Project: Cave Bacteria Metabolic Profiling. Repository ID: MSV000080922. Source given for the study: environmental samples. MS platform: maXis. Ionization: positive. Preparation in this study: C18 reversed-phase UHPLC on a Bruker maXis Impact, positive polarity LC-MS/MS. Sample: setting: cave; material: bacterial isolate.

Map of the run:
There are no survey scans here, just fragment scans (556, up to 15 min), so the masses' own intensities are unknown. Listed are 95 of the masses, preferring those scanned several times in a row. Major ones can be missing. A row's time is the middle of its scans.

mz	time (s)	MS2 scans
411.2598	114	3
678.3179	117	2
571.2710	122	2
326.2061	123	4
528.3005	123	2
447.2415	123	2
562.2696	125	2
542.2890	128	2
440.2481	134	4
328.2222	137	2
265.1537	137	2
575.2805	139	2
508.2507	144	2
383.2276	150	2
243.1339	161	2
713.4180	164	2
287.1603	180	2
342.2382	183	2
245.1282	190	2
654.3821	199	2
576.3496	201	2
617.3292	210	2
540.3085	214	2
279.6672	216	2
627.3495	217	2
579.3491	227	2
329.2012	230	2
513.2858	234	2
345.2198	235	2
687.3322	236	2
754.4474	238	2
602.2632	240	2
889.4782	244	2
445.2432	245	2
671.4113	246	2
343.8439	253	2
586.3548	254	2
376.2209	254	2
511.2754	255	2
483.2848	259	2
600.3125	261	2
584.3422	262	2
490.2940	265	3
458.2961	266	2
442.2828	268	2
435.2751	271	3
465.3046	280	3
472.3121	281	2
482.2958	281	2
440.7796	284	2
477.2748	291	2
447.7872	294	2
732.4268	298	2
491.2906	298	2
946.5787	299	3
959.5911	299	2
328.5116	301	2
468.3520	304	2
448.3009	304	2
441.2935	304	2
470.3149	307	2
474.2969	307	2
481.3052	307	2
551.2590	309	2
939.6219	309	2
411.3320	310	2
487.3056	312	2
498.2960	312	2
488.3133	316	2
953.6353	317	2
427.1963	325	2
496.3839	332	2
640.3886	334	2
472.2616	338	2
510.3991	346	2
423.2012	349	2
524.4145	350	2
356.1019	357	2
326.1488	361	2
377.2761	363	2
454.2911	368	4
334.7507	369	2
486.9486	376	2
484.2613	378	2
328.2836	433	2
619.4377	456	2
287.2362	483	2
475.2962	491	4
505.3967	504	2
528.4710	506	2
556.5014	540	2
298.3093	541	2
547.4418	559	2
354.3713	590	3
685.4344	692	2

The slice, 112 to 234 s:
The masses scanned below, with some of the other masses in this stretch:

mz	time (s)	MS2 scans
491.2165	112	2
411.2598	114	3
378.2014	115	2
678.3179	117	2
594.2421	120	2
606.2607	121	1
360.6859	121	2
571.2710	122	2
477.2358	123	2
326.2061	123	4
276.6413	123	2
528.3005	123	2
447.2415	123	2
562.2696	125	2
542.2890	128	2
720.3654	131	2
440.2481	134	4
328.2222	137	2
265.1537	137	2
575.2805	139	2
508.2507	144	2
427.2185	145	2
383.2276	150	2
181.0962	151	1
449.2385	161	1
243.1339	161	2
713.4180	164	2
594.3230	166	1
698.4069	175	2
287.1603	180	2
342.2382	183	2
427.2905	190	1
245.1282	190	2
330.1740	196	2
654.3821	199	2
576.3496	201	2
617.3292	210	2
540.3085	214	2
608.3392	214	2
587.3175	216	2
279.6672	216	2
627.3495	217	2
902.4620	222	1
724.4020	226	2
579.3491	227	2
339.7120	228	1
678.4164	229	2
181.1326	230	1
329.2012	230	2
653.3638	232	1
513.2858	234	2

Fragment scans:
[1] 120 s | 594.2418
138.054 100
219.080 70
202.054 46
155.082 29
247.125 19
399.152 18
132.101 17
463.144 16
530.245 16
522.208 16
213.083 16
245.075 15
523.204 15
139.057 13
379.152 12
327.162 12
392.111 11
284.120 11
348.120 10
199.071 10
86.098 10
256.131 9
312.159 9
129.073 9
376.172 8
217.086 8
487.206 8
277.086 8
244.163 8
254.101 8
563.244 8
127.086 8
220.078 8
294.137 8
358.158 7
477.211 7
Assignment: Ion C23H40N5O11S+, likely [M+H]+ of C23H39N5O11S; structure open. Estimated probability 0.90.
Peak assignments: 86.098 C5H12N+; 127.086 C6H11N2O+; 129.073 C7H13S+; 132.101 C6H14NO2+; 138.054 C7H8NO2+; 155.082 C7H11N2O2+; 199.071 C8H11N2O4+; 217.086 C13H13O3+; 463.144 C17H27N4O9S+; 523.204 C20H35N4O10S+

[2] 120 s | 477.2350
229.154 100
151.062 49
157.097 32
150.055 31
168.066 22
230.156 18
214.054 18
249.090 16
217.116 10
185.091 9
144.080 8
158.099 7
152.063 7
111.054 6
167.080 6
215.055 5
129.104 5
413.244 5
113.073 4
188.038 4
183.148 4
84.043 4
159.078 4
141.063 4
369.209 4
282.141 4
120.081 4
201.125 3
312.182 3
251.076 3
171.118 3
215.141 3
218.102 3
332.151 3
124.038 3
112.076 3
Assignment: Ion C20H37N4O7S+, likely [M+H]+ of C20H36N4O7S; structure open. Estimated probability 0.88. Likely class: Polypeptides.
Peak assignments: 84.043 C4H6NO+; 111.054 C5H7N2O+; 113.073 C5H9N2O+; 129.104 C6H13N2O+; 144.080 C10H10N+; 150.055 C8H8NO2+; 157.097 C7H13N2O2+; 159.078 C6H11N2O3+; 168.066 C8H10NO3+; 183.148 C10H19N2O+; 185.091 C8H13N2O3+; 188.038 C7H10NO3S+; 214.054 C9H12NO3S+; 217.116 C9H17N2O4+; 229.154 C11H21N2O3+
Ranked candidates for C20H36N4O7S [M+H]+: 0.08 CCC(C)C(NC(=O)C1CCCN1C(=O)C(CCS(C)=O)NC(=O)C(N)C(C)O)C(=O)O (in silico); 0.03 CC(C)CC(NC(=O)C1CCCN1C(=O)C(CCS(C)=O)NC(=O)C(N)C(C)O)C(=O)O (in silico); 0.89 something else

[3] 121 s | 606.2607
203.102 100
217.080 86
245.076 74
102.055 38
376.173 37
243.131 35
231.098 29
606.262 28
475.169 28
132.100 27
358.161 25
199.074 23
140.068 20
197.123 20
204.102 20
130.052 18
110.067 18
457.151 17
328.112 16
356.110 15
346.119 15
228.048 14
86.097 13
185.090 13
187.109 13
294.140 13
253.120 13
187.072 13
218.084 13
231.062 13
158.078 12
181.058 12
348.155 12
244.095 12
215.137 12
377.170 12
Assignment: Ion C24H40N5O13+, likely [M+H]+ of C24H39N5O13; structure open. Estimated probability 0.90.
Peak assignments: 86.097 C5H12N+; 102.055 C4H8NO2+; 187.072 C7H11N2O4+; 187.109 C8H15N2O3+; 197.123 C5H17N4O4+; 203.102 C8H15N2O4+; 204.102 C12H14NO2+; 231.062 C8H11N2O6+; 231.098 C9H15N2O5+; 243.131 C6H19N4O6+; 245.076 C9H13N2O6+; 294.140 C9H20N5O6+; 346.119 C8H20N5O10+; 356.110 C14H18N3O8+; 457.151 C19H25N2O11+; 606.262 C24H40N5O13+ (precursor)

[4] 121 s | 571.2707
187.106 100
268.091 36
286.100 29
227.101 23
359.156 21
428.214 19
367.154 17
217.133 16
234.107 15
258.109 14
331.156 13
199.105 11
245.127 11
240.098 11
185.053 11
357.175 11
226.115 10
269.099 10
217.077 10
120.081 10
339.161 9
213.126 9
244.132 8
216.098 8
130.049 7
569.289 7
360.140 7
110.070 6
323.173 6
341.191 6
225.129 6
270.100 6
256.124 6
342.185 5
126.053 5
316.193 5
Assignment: Ion C24H39N6O10+, likely [M+H]+ of C24H38N6O10; structure open. A better scan would help confirm this. Estimated probability 0.76.
Peak assignments: 110.070 C5H8N3+; 120.081 C8H10N+; 199.105 C4H15N4O5+; 216.098 C8H14N3O4+; 217.133 C13H17N2O+; 226.115 C5H16N5O5+; 234.107 C8H16N3O5+; 240.098 C10H14N3O4+; 256.124 C6H18N5O6+; 258.109 C10H16N3O5+; 316.193 C19H26NO3+

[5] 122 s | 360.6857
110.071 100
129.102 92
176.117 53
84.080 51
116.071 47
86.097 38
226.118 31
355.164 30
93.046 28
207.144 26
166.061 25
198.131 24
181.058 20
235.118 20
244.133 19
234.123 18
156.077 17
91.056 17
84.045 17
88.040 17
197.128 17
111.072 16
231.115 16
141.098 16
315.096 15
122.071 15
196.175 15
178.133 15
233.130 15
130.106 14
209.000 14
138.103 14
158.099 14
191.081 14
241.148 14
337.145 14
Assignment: By mass alone: 116.071 C5H10NO2+, 88.040 C3H6NO2+, 86.097 C5H12N+, 84.080 C5H10N+, 84.045 C4H6NO+.

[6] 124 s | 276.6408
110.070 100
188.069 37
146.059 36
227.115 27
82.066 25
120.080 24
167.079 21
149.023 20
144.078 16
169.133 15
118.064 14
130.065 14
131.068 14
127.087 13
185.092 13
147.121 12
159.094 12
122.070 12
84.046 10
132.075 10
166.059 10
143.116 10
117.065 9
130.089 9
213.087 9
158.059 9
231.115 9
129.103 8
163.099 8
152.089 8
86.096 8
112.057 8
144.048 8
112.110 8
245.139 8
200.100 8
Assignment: Not annotated.

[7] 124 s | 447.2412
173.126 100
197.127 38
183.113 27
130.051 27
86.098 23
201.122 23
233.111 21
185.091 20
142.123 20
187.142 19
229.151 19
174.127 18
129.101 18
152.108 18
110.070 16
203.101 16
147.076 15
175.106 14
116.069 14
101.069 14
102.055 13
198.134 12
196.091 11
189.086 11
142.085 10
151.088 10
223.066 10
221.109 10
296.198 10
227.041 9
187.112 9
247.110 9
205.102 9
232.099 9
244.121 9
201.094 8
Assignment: By mass alone: 116.069 C5H10NO2+, 102.055 C4H8NO2+, 101.069 C4H9N2O+, 86.098 C5H12N+.

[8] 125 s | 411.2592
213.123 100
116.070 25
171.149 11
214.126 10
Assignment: [M+H]+ of C20H34N4O5; probably CC(C)C(N)C(=O)NC(C(=O)N1CCCC1C(=O)N1CCCC1C(=O)O)C(C)C or a near isomer. Estimated probability 0.78. Likely class: Polypeptides.
Peak assignments: 116.070 C5H10NO2+; 171.149 C9H19N2O+; 213.123 C10H17N2O3+

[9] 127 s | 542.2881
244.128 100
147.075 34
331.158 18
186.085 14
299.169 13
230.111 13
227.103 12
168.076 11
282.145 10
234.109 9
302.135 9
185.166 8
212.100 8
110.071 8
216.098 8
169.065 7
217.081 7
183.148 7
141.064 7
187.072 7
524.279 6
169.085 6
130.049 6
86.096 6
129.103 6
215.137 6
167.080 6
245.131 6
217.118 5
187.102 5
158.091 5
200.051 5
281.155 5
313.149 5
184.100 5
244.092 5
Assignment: Best ion formula, uncertain: C23H40N7O8+. A better scan would help confirm this. Estimated probability 0.61.
Peak assignments: 86.096 C5H12N+; 110.071 C5H8N3+; 129.103 C6H13N2O+; 130.049 C5H8NO3+; 168.076 C7H10N3O2+; 169.065 C12H9O+; 185.166 C10H21N2O+; 302.135 C12H20N3O6+; 524.279 C23H38N7O7+

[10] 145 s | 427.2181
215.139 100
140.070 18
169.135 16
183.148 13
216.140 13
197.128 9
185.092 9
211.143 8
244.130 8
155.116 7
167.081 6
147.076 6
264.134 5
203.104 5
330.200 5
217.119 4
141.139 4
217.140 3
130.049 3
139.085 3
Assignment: Ion formula C19H31N4O7+; adduct and structure open. Estimated probability 0.90.
Peak assignments: 140.070 C7H10NO2+; 141.139 C8H17N2+; 147.076 C5H11N2O3+; 155.116 C8H15N2O+; 167.081 C8H11N2O2+; 169.135 C9H17N2O+; 183.148 C10H19N2O+; 185.092 C8H13N2O3+; 197.128 C10H17N2O2+; 203.104 C8H15N2O4+; 211.143 C11H19N2O2+; 215.139 C10H19N2O3+; 217.119 C9H17N2O4+; 244.130 C10H18N3O4+; 264.134 C13H18N3O3+; 330.200 C15H28N3O5+
Ranked candidates for C19H32N4O8 [M+H-H2O]+: 0.17 CC(C)C(NC(=O)C1CCCN1C(=O)C(NC(=O)C(N)CCC(=O)O)C(C)O)C(=O)O (in silico); 0.83 something else

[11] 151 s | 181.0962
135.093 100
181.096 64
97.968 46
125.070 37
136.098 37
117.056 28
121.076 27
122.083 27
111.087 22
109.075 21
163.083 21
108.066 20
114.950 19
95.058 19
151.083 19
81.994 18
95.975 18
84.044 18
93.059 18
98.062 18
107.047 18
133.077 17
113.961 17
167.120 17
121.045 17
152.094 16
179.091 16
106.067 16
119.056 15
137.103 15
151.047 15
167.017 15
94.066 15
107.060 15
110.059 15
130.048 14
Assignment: Best ion formula, uncertain: C9H13N2O2+. Estimated probability 0.80.
Peak assignments: 81.994 C3NO2+; 84.044 C4H6NO+; 94.066 C6H8N+; 98.062 C5H8NO+; 106.067 C7H8N+; 107.060 C6H7N2+; 109.075 C6H9N2+; 110.059 C6H8NO+; 121.076 C7H9N2+; 125.070 C6H9N2O+; 133.077 C8H9N2+; 135.093 C8H11N2+

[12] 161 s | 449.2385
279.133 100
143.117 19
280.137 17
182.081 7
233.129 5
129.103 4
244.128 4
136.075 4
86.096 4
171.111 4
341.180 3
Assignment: Ion C22H33N4O6+, likely [M+H]+ of C22H32N4O6; structure open. Estimated probability 0.96. Likely class: Polypeptides.
Peak assignments: 129.103 C6H13N2O+; 143.117 C7H15N2O+; 182.081 C9H12NO3+; 233.129 C13H17N2O2+
Ranked candidates for C22H32N4O6 [M+H]+: 0.17 CCC(C)C(NC(=O)CN)C(=O)N1CCCC1C(=O)NC(Cc1ccc(O)cc1)C(=O)O (in silico); 0.03 CC(N)C(=O)NC(C(=O)N1CCCC1C(=O)NC(Cc1ccc(O)cc1)C(=O)O)C(C)C (in silico); 0.03 CC(C)CC(NC(=O)CN)C(=O)N1CCCC1C(=O)NC(Cc1ccc(O)cc1)C(=O)O (in silico); 0.77 something else

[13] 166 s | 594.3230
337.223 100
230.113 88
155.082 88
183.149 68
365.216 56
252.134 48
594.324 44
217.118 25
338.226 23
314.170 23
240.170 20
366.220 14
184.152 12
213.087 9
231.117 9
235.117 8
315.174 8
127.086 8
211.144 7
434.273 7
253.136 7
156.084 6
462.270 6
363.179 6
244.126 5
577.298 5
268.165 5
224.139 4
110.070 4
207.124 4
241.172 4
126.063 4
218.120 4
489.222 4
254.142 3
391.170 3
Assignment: Ion C27H44N7O8+, likely [M+H]+ of C27H43N7O8; structure open. Estimated probability 1.00.
Peak assignments: 110.070 C5H8N3+; 127.086 C6H11N2O+; 155.082 C7H11N2O2+; 183.149 C10H19N2O+; 211.144 C11H19N2O2+; 224.139 C11H18N3O2+; 240.170 C12H22N3O2+; 252.134 C12H18N3O3+; 577.298 C27H41N6O8+; 594.324 C27H44N7O8+ (precursor)
Ranked candidates for C27H43N7O8 [M+H]+: 0.43 CCC(C)C(NC(=O)C1CCCN1C(=O)CNC(=O)C1CCCN1)C(=O)N1CCCC1C(=O)NC(CC(N)=O)C(=O)O; 0.57 something else

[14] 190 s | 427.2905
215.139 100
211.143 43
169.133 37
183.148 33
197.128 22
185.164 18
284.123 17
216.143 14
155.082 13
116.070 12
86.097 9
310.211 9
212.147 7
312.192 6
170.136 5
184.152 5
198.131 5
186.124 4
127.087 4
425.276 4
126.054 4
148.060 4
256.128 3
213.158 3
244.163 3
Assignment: Ion C21H39N4O5+, likely [M+H]+ of C21H38N4O5; structure open. Estimated probability 0.92. Likely class: Polypeptides.
Peak assignments: 86.097 C5H12N+; 116.070 C5H10NO2+; 127.087 C6H11N2O+; 155.082 C7H11N2O2+; 169.133 C9H17N2O+; 183.148 C10H19N2O+; 185.164 C10H21N2O+; 186.124 C8H16N3O2+; 197.128 C10H17N2O2+; 211.143 C11H19N2O2+; 215.139 C10H19N2O3+; 284.123 C12H18N3O5+; 310.211 C16H28N3O3+; 312.192 C15H26N3O4+
Ranked candidates for C21H38N4O5 [M+H]+: 0.23 CC(C)CC(NC(=O)C(N)C(C)C)C(=O)N1CCCC1C(=O)NC(C(=O)O)C(C)C; 0.09 CCC(C)C(NC(=O)C(N)C(C)C)C(=O)N1CCCC1C(=O)NC(C(=O)O)C(C)C (in silico); 0.68 something else

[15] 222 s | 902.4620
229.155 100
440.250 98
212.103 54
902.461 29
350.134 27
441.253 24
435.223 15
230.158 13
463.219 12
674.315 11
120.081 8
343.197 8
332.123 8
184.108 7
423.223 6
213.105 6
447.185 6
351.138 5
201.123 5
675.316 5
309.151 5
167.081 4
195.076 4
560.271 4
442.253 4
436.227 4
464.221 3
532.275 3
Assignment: Ion C42H64N9O13+, likely [M+H]+ of C42H63N9O13; structure open. Estimated probability 0.91. Likely class: Peptidomimetics.
Peak assignments: 120.081 C8H10N+; 167.081 C8H11N2O2+; 184.108 C8H14N3O2+; 195.076 C9H11N2O3+; 212.103 C9H14N3O3+; 229.155 C11H21N2O3+; 902.461 C42H64N9O13+ (precursor)
Ranked candidates for C42H63N9O13 [M+H]+: 0.14 CCC(C)C(NC(=O)C1CCCN1C(=O)C(CC(N)=O)NC(=O)C1CCCN1C(=O)C(NC(=O)C(CC(=O)O)NC(=O)C(CO)NC(=O)C(N)Cc1ccccc1)C(C)CC)C(=O)O; 0.86 something else

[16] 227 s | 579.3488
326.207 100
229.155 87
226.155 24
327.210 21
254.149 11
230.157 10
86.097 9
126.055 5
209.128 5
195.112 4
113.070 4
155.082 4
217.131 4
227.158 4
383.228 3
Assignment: Ion C28H47N6O7+, likely [M+H]+ of C28H46N6O7; structure open. Estimated probability 0.98. Likely class: Polypeptides.
Peak assignments: 86.097 C5H12N+; 126.055 C6H8NO2+; 195.112 C10H15N2O2+; 209.128 C11H17N2O2+; 226.155 C11H20N3O2+; 229.155 C11H21N2O3+; 254.149 C12H20N3O3+

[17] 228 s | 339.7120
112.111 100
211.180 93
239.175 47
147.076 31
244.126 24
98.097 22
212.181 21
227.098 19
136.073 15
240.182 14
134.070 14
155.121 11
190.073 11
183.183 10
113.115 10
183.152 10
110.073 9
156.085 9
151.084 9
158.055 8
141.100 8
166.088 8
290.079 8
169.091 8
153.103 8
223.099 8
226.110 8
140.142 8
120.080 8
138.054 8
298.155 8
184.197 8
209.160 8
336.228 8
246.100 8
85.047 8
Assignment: By mass alone: 112.111 C7H14N+, 98.097 C6H12N+.

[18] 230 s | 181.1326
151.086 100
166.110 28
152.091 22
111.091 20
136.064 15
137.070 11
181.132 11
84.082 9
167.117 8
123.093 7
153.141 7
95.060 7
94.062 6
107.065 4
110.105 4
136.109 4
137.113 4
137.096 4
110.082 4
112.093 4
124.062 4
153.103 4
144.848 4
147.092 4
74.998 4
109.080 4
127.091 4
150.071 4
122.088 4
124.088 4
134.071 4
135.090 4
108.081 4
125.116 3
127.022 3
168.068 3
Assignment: Ion C10H17N2O+, likely [M+H]+ of C10H16N2O; structure open. Estimated probability 0.88.
Peak assignments: 84.082 C5H10N+; 95.060 C5H7N2+; 111.091 C6H11N2+; 123.093 C7H11N2+; 137.070 C7H9N2O+; 137.096 C9H13O+; 151.086 C8H11N2O+; 167.117 C9H15N2O+; 181.132 C10H17N2O+ (precursor)

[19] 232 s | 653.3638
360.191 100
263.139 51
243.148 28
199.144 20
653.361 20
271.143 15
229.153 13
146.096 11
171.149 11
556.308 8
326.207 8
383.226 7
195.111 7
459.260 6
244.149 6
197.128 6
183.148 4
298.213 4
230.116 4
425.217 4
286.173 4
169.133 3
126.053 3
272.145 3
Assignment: Unknown.

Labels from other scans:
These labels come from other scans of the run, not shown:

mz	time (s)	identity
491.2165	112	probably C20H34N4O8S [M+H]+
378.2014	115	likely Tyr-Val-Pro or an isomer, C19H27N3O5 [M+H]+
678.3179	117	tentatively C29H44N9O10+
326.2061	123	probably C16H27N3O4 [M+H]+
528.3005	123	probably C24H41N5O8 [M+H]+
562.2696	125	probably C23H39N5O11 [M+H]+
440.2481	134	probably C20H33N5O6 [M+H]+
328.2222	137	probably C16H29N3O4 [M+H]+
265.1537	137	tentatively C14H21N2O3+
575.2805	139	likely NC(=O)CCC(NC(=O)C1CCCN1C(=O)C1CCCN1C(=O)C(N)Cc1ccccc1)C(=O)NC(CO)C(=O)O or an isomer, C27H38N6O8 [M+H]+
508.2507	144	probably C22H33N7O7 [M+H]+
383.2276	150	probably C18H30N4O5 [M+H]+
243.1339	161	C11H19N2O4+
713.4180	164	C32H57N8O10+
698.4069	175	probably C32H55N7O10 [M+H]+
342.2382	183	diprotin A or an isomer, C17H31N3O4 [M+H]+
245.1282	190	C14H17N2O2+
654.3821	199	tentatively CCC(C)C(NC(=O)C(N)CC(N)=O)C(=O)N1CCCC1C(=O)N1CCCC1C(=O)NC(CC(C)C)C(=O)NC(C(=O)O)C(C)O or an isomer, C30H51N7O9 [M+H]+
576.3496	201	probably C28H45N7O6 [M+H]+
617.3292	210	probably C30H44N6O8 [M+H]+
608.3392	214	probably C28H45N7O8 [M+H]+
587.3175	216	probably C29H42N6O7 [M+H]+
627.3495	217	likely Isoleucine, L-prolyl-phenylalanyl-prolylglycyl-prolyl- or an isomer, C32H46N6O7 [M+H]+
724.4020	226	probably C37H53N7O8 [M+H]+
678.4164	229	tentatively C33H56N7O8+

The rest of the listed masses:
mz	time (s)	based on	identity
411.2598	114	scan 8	likely CC(C)C(N)C(=O)NC(C(=O)N1CCCC1C(=O)N1CCCC1C(=O)O)C(C)C or an isomer, C20H34N4O5 [M+H]+
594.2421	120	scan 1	probably C23H39N5O11S [M+H]+
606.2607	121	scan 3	probably C24H39N5O13 [M+H]+
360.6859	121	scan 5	unlabelled
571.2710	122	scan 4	probably C24H38N6O10 [M+H]+
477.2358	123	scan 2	probably C20H36N4O7S [M+H]+
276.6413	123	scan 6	unlabelled
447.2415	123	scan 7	unlabelled
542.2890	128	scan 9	tentatively C23H40N7O8+
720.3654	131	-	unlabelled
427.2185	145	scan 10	C19H31N4O7+
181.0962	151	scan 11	tentatively C9H13N2O2+
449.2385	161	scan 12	probably C22H32N4O6 [M+H]+
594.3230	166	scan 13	probably C27H43N7O8 [M+H]+
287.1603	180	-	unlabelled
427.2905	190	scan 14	probably C21H38N4O5 [M+H]+
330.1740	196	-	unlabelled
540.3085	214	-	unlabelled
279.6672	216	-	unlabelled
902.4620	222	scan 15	probably C42H63N9O13 [M+H]+
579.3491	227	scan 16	probably C28H46N6O7 [M+H]+
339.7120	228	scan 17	unlabelled
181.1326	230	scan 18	probably C10H16N2O [M+H]+
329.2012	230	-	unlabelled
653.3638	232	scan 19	unlabelled
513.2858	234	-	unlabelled